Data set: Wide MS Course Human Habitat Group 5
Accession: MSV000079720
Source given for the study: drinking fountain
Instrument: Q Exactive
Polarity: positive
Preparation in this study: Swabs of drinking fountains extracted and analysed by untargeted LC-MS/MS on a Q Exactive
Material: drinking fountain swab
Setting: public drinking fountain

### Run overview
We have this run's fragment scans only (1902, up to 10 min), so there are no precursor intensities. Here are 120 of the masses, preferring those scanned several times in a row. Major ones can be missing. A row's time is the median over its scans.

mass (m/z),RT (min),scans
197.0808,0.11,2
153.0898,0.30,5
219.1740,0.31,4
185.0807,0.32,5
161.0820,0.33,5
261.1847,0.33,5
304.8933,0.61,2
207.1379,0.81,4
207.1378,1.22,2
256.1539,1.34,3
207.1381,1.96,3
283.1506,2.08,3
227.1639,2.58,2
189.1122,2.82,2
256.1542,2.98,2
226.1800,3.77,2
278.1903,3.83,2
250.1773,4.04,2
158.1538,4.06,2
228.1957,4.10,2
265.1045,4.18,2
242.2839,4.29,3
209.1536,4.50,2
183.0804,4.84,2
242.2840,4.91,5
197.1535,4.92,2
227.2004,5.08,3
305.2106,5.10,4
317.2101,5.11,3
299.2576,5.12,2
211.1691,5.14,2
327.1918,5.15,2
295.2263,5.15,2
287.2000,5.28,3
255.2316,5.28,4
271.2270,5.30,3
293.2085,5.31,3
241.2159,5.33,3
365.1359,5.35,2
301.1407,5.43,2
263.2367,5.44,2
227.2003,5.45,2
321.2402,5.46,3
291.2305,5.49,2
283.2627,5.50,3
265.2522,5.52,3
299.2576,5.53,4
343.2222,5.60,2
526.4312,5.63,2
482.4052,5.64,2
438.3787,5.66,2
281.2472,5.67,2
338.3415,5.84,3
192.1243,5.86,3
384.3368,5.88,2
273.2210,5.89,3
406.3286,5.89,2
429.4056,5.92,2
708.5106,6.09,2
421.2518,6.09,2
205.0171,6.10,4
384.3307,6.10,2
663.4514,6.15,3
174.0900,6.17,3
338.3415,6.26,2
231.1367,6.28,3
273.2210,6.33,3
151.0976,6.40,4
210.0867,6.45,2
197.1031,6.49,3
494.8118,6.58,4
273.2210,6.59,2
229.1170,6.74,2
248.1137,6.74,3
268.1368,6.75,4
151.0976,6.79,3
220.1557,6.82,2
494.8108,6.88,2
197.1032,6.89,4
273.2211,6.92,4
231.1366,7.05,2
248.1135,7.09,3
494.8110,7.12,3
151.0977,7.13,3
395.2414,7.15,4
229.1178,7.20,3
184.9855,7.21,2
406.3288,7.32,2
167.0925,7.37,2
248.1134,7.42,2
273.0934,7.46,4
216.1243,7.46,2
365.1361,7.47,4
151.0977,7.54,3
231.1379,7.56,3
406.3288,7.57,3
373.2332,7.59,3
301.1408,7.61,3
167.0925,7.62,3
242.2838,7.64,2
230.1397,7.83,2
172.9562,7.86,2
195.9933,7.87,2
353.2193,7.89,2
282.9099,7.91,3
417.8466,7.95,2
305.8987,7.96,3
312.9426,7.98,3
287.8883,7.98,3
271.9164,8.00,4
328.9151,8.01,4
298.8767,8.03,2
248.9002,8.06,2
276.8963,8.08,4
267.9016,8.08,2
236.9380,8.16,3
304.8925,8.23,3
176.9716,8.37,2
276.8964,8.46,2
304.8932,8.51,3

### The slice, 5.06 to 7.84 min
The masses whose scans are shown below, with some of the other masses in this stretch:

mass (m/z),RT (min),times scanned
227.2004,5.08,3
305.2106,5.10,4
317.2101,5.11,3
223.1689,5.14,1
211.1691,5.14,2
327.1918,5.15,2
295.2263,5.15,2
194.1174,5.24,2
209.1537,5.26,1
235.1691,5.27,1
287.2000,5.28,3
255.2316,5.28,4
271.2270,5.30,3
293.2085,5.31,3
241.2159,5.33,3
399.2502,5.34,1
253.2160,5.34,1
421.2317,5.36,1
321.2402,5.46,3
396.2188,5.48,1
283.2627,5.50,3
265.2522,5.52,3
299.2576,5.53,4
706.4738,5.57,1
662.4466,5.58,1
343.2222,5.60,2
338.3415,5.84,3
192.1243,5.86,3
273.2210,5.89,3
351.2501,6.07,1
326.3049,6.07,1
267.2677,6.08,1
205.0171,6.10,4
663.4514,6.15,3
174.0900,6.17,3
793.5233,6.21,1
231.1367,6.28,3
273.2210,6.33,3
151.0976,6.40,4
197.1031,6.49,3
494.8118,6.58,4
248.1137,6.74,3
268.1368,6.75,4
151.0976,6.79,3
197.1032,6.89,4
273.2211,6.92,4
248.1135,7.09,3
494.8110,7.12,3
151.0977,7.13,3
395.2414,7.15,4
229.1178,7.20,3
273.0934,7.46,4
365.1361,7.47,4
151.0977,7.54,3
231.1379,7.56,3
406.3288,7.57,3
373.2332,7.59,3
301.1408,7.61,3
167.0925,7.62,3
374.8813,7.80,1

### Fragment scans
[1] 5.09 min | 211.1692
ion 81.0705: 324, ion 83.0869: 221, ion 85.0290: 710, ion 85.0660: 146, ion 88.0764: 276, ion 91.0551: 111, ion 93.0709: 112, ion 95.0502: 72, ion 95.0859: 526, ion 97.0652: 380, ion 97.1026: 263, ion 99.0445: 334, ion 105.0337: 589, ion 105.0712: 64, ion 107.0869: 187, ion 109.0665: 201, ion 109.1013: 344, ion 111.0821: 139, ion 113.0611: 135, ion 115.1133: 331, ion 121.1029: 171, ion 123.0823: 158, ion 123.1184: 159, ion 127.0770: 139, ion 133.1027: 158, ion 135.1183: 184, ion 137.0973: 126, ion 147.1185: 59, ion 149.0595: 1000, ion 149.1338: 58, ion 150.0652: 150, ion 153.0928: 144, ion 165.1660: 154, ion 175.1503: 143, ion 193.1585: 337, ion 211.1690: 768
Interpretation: Ion formula C13H23O2+; adduct and structure open.

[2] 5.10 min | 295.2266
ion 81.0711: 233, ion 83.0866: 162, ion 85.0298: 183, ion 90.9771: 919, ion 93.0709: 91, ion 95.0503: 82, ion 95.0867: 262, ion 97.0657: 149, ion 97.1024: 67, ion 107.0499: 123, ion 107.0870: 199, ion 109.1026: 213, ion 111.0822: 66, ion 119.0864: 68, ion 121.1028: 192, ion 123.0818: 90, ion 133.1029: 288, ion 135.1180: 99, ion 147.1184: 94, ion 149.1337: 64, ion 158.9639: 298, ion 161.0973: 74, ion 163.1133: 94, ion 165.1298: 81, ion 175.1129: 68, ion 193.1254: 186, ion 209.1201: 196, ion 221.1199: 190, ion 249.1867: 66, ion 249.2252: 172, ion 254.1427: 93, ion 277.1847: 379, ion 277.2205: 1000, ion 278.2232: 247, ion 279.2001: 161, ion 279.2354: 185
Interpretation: Ion formula C18H31O3+; adduct and structure open. Much of the strong signal is not assigned to this ion.

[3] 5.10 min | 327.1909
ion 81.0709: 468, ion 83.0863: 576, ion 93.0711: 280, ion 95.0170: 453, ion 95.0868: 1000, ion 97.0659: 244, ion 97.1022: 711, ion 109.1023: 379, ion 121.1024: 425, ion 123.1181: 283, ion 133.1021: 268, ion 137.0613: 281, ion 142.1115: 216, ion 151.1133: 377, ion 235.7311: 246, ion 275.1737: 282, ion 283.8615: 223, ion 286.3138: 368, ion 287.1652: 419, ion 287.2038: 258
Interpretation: Low-mass fragments fit 133.1021 C10H13+, 83.0863 C6H11+.

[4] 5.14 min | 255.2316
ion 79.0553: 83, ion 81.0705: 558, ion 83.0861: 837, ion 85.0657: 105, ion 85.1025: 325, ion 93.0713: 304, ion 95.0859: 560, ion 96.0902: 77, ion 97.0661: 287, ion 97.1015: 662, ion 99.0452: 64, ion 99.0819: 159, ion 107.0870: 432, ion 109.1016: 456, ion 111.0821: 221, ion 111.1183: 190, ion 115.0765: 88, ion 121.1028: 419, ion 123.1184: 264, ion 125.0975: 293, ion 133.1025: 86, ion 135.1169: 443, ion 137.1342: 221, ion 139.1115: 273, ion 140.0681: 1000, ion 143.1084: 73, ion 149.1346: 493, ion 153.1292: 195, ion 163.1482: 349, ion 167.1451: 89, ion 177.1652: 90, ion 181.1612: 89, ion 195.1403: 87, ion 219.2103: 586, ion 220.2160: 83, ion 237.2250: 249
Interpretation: Ion formula C16H31O2+; adduct and structure open. This scan alone may not settle the call.

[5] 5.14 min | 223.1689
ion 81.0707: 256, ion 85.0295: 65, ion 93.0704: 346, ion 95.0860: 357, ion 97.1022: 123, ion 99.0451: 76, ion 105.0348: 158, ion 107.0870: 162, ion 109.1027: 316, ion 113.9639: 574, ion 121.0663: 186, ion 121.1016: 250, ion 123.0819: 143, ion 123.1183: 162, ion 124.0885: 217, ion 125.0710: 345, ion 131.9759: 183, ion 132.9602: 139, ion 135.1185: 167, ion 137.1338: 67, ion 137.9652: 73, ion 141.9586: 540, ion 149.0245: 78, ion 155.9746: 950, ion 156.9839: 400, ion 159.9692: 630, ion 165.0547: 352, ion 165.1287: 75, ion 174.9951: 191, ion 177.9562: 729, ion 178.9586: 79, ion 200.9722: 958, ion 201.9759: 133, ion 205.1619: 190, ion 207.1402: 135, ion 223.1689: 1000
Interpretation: Best ion formula, uncertain: C14H23O2+. Possibly formed in the source. Much of the strong signal is not assigned to this ion.

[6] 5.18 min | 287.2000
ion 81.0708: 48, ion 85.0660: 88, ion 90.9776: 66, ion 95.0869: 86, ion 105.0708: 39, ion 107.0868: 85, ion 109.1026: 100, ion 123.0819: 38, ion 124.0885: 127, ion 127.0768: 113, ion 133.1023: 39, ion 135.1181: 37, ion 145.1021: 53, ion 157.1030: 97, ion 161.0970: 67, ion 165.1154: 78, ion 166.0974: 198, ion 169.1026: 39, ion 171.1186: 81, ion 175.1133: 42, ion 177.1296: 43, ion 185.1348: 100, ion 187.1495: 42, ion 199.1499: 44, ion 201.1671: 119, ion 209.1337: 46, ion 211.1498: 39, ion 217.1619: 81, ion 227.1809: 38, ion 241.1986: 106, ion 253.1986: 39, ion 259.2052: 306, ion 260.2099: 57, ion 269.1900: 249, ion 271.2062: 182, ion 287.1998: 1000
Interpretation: Precursor loses H2O to 269.1900, CO to 259.2052, C2H4O2 to 227.1809. Low-mass fragments fit 145.1021 C11H13+, 105.0708 C8H9+.

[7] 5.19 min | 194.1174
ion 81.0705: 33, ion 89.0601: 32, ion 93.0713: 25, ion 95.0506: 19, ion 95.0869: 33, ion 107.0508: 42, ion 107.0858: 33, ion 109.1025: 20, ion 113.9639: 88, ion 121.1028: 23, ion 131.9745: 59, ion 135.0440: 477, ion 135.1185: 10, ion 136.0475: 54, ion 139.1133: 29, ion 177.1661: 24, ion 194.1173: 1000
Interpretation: Ion formula C11H16NO2+; adduct and structure open. This scan alone may not settle the call.
Peaks:
194.1173 = C11H16NO2+ precursor
135.0440 = C8H7O2+ (C3H9N lost)
109.1025 = C8H13+ (C3H3NO2 lost)
107.0858 = C8H11+ (C3H5NO2 lost)
95.0869 = C7H11+ (C4H5NO2 lost)
81.0705 = C6H9+

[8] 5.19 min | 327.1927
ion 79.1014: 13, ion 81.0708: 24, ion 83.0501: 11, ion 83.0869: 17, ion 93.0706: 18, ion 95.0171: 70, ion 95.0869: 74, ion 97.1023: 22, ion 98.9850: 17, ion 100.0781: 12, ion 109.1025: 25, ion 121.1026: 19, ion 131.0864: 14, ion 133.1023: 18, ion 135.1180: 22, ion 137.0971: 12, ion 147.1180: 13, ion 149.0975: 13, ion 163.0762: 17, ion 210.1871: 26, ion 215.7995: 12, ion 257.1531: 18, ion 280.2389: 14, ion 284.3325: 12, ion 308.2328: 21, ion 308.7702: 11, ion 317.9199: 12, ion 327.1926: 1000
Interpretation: Ion formula C19H28NaO3+; adduct and structure open. This ion alone may not settle the call.
Peaks:
327.1926 = C19H28NaO3+ precursor
257.1531 = C15H22NaO2+ (C4H6O lost)
163.0762 = C10H11O2+
149.0975 = C10H13O+
147.1180 = C11H15+
137.0971 = C9H13O+
135.1180 = C10H15+
133.1023 = C10H13+
131.0864 = C10H11+
121.1026 = C9H13+
109.1025 = C8H13+
97.1023 = C7H13+
95.0869 = C7H11+
93.0706 = C7H9+
83.0501 = C5H7O+
81.0708 = C6H9+

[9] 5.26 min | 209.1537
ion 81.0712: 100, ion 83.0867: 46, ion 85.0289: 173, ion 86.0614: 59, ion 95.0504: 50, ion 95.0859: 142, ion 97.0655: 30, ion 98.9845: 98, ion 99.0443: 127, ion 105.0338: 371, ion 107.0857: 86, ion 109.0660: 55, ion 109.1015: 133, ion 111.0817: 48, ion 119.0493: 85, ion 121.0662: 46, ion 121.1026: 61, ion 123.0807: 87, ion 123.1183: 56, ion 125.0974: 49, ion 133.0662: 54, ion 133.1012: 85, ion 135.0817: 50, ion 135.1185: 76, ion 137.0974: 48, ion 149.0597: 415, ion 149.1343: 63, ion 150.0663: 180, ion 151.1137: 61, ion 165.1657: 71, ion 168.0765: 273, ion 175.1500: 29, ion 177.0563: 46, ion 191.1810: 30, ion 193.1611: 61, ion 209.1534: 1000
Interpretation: Best ion formula, uncertain: C13H21O2+. The call may need more than this one scan.

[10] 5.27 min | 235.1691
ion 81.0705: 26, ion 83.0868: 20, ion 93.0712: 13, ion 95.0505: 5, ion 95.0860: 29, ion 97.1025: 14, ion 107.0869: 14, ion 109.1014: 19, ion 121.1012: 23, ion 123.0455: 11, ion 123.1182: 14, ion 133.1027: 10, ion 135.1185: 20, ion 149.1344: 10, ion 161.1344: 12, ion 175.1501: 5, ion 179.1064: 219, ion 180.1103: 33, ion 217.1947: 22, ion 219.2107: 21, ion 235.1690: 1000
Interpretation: Ion formula C15H23O2+; adduct and structure open.
Peaks:
235.1690 = C15H23O2+ precursor
179.1064 = C11H15O2+ (C4H8 lost)
133.1027 = C10H13+
123.1182 = C9H15+
123.0455 = C7H7O2+
121.1012 = C9H13+
109.1014 = C8H13+
97.1025 = C7H13+
95.0860 = C7H11+
83.0868 = C6H11+
81.0705 = C6H9+

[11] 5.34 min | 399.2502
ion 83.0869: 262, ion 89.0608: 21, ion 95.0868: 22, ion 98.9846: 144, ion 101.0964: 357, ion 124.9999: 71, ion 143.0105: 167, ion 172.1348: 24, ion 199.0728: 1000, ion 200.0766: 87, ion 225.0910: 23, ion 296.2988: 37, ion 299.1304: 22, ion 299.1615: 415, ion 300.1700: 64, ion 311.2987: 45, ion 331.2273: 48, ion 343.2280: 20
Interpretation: Likely Tri(butoxyethyl)phosphate, CCCCOCCOP(=O)(OCCOCCCC)OCCOCCCC (C18H39O7P, [M+H]+). Class: Organic phosphoric acids and derivatives.
Ranked candidates for C18H39O7P [M+H]+:
0.88 Tri(butoxyethyl)phosphate, CCCCOCCOP(=O)(OCCOCCCC)OCCOCCCC
0.12 something else
Peaks:
199.0728 = C6H16O5P+
143.0105 = C2H8O5P+
124.9999 = C2H6O4P+
101.0964 = C6H13O+
98.9846 = H4O4P+

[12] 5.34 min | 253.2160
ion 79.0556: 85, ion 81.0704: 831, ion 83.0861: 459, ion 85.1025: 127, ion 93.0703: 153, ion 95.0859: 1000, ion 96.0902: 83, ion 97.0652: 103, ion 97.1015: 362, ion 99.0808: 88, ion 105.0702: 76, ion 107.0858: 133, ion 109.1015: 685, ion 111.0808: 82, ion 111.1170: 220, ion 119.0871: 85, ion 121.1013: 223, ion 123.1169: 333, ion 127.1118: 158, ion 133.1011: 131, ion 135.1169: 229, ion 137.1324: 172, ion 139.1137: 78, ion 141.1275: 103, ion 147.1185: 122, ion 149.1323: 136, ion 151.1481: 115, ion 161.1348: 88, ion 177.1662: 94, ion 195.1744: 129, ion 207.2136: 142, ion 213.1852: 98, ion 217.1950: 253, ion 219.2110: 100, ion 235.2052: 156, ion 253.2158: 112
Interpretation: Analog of FA 20:2; mass difference -56.0626, -C4H8. (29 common, 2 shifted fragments) Formula C16H28O2, [M+H]+. Probably C4H8 fewer (shorter chain); the site is not known. Treat the relationship as a lead only.
Peaks:
253.2158 = C16H29O2+ precursor
217.1950 = C16H25+ (2 H2O lost)
151.1481 = C11H19+
149.1323 = C11H17+
137.1324 = C10H17+
135.1169 = C10H15+
133.1011 = C10H13+
123.1169 = C9H15+
121.1013 = C9H13+
111.1170 = C8H15+
111.0808 = C7H11O+
109.1015 = C8H13+
107.0858 = C8H11+
105.0702 = C8H9+
99.0808 = C6H11O+
97.1015 = C7H13+
97.0652 = C6H9O+
95.0859 = C7H11+
93.0703 = C7H9+
83.0861 = C6H11+
81.0704 = C6H9+

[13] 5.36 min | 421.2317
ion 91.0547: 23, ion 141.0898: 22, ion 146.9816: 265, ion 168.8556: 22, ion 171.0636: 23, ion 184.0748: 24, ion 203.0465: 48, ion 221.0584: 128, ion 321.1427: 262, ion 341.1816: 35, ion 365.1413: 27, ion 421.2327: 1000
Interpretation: Elutes with scan 11, and together they fit one molecule, C18H39O7P, as [M+H]+ there and [M+Na]+ here. The ion is then C18H39NaO7P+.
Ranked candidates for C18H39O7P [M+Na]+:
0.17 Tri(butoxyethyl)phosphate, CCCCOCCOP(=O)(OCCOCCCC)OCCOCCCC
0.83 something else
Peaks:
421.2327 = C18H39NaO7P+ precursor
171.0636 = C6H12NaO4+
146.9816 = C2H5NaO4P+
141.0898 = C6H14NaO2+
91.0547 = C7H7+

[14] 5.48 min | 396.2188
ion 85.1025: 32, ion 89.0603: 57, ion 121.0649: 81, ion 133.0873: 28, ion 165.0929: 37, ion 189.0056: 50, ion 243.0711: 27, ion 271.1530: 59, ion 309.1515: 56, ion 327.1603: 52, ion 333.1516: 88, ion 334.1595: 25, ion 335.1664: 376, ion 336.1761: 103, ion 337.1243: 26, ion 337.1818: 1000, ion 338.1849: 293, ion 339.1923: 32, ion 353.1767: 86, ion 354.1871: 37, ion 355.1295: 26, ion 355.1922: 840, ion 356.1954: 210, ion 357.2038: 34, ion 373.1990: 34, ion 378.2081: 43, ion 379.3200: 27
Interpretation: Low-mass fragments fit 121.0649 C8H9O+, 89.0603 C4H9O2+.

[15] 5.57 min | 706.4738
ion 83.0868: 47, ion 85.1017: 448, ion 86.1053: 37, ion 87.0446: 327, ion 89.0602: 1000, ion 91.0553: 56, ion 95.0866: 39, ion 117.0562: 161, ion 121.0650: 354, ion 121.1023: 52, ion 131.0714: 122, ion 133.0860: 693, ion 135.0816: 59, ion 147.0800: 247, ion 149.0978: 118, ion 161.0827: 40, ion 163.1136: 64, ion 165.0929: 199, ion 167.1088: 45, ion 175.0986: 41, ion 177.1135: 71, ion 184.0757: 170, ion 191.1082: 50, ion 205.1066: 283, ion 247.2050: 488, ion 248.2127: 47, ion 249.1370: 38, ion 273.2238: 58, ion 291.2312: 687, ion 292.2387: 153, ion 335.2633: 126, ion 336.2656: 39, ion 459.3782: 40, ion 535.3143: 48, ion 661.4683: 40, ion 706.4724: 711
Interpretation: Likely formula C36H64O12 ([M+NH4]+, ion C36H68NO12+).
Ranked candidates for C36H64O12 [M+NH4]+:
0.25 CCCCCCCCCc1ccc(OCCOCCOCCOCCOCCOCCOCCOCCOCCOCCC(=O)O)cc1
0.04 CCCCCCCCCc1ccc(OCCOCCOCCOCCOCCOCCOCCOCCOCCOCC(=O)OC)cc1
0.71 something else
Peaks:
706.4724 = C36H68NO12+ precursor
535.3143 = C26H47O11+
191.1082 = C12H15O2+
184.0757 = C12H10NO+
177.1135 = C8H17O4+
147.0800 = C10H11O+
135.0816 = C9H11O+
133.0860 = C6H13O3+
131.0714 = C6H11O3+
121.1023 = C9H13+
121.0650 = C8H9O+
91.0553 = C7H7+
89.0602 = C4H9O2+
87.0446 = C4H7O2+
85.1017 = C6H13+
83.0868 = C6H11+

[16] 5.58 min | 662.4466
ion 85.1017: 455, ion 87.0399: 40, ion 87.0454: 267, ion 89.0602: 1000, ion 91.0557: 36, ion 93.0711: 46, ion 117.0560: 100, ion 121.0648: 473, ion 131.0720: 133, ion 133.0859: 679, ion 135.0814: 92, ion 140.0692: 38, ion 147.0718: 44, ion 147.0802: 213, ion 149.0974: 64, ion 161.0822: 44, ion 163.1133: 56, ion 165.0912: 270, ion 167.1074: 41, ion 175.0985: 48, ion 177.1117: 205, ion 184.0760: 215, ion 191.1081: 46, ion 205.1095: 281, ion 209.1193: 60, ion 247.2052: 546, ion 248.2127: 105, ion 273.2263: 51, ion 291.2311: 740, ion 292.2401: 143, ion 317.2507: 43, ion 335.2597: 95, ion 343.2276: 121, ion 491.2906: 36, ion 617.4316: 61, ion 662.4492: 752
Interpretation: Ion formula C34H64NO11+; adduct and structure open.
Peaks:
662.4492 = C34H64NO11+ precursor
343.2276 = C22H31O3+
335.2597 = C21H35O3+
292.2401 = C19H32O2+•
205.1095 = C12H15NO2+•
191.1081 = C12H15O2+
184.0760 = C12H10NO+
167.1074 = C10H15O2+
165.0912 = C10H13O2+
163.1133 = C11H15O+
161.0822 = C7H13O4+
149.0974 = C10H13O+
147.0802 = C10H11O+
135.0814 = C9H11O+
133.0859 = C6H13O3+
121.0648 = C8H9O+
117.0560 = C5H9O3+
93.0711 = C7H9+
89.0602 = C4H9O2+
85.1017 = C6H13+

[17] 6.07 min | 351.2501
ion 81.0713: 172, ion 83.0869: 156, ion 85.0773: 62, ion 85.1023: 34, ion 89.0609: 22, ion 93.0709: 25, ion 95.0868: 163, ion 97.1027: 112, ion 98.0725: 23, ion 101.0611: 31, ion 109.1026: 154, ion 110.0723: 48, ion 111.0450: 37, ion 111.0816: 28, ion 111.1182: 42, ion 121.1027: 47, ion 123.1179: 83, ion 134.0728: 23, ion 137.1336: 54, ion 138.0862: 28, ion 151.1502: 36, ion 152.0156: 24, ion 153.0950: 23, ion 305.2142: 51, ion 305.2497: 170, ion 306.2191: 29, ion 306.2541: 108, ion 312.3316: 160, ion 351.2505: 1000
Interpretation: Low-mass fragments fit 123.1179 C9H15+, 111.0450 C6H7O2+.

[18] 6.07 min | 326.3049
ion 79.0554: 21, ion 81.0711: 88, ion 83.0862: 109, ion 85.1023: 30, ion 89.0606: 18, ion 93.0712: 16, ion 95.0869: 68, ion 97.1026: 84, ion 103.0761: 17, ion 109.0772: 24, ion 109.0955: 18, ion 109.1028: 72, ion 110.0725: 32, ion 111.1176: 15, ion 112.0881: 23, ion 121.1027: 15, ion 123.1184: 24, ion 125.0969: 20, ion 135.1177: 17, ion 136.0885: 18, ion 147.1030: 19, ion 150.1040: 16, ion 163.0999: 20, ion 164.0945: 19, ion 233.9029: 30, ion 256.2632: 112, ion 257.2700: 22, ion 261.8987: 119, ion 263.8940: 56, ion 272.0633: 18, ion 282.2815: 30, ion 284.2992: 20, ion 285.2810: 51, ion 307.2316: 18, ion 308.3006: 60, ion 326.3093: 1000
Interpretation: Low-mass fragments fit 125.0969 C8H13O+, 111.1176 C8H15+, 103.0761 C5H11O2+, 83.0862 C6H11+.

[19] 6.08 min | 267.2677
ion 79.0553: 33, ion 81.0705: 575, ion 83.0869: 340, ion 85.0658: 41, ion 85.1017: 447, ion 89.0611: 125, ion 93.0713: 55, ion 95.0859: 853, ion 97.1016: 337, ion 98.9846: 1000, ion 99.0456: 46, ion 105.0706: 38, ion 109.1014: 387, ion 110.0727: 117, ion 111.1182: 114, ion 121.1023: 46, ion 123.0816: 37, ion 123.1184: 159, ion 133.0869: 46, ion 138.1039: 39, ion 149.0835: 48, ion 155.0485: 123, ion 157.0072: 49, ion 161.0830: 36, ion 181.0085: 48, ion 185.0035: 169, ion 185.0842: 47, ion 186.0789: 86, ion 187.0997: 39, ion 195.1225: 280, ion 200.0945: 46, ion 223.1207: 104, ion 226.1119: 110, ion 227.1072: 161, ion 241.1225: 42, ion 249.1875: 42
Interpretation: Ion formula C18H35O+; adduct and structure open.
Peaks:
121.1023 = C9H13+
111.1182 = C8H15+
109.1014 = C8H13+
97.1016 = C7H13+
95.0859 = C7H11+
85.1017 = C6H13+
85.0658 = C5H9O+
81.0705 = C6H9+

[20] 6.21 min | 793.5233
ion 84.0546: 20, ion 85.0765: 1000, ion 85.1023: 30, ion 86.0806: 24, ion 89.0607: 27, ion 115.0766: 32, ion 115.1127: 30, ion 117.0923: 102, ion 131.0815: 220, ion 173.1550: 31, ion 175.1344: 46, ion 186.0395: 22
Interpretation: Low-mass fragments fit 131.0815 C5H11N2O2+, 85.0765 C4H9N2+.

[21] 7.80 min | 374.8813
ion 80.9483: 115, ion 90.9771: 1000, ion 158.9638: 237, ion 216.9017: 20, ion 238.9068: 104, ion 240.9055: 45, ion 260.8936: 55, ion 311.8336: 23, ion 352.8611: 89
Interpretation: Reads as inorganic or metal-containing ion.

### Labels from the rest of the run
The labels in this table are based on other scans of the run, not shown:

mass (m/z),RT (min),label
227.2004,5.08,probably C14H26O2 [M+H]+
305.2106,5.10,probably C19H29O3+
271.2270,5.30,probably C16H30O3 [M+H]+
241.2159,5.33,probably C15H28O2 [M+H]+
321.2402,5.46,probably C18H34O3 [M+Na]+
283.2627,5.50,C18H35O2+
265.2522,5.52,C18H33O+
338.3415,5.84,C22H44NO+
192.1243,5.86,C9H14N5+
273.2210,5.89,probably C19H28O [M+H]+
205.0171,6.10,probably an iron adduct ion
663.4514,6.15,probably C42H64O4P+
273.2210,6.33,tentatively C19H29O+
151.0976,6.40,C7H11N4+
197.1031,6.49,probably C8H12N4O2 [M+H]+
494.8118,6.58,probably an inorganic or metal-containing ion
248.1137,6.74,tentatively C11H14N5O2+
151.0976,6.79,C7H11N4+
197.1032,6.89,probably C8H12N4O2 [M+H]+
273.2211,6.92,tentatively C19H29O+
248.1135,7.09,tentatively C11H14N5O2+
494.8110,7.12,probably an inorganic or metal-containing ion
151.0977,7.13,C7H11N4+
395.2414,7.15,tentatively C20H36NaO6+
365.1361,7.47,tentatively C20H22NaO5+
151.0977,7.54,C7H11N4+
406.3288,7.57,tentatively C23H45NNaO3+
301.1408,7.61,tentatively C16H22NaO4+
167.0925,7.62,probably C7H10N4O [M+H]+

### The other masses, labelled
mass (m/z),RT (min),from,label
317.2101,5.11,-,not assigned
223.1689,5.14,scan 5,tentatively C14H23O2+ (the spectrum may be mixed)
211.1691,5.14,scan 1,probably C13H23O2+
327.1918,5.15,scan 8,probably C19H28NaO3+
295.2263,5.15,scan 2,probably C18H31O3+ (the spectrum may be mixed)
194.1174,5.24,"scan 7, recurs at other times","probably C11H16NO2+ (perhaps background, or a peak's tail)"
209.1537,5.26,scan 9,tentatively C13H21O2+
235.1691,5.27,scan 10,C15H23O2+
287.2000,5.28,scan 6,not assigned
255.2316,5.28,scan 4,probably C16H31O2+
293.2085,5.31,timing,probably [M+Na]+ of the molecule that gives 271.2270 (C16H30O3)
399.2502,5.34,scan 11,"likely Tri(butoxyethyl)phosphate, C18H39O7P [M+H]+, usually a lab contaminant"
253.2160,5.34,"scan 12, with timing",probably [M+H-H2O]+ of the molecule that gives 271.2270 (C16H30O3)
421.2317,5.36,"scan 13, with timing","probably [M+Na]+ of the molecule that gives 399.2502 (likely Tri(butoxyethyl)phosphate), usually a lab contaminant"
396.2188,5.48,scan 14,not assigned
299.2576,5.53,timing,probably [M+H]+ of the molecule that gives 321.2402 (C18H34O3)
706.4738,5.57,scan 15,"probably C36H64O12 [M+NH4]+, in a PEG-type series, so probably a contaminant"
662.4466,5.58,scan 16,"C34H64NO11+, in a PEG-type series, so probably a contaminant"
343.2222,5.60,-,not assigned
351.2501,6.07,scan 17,not assigned
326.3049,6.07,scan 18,not assigned
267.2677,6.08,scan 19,C18H35O+
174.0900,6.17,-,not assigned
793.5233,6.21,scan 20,not assigned
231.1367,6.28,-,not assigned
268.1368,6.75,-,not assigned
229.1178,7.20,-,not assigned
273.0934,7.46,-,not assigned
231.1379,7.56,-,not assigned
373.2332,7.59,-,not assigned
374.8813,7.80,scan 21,probably an inorganic or metal-containing ion

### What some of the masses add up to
- At 5.30 min, 3 masses probably come from one molecule, C16H30O3: 271.2270 [M+H]+, 293.2085 [M+Na]+ and 253.2160 [M+H-H2O]+.
- At 5.34 min, 2 masses probably come from one molecule, likely Tri(butoxyethyl)phosphate (C18H39O7P), usually a lab contaminant: 399.2502 [M+H]+ and 421.2317 [M+Na]+.
- At 5.46 min, 2 masses probably come from one molecule, C18H34O3: 321.2402 [M+Na]+ and 299.2576 [M+H]+.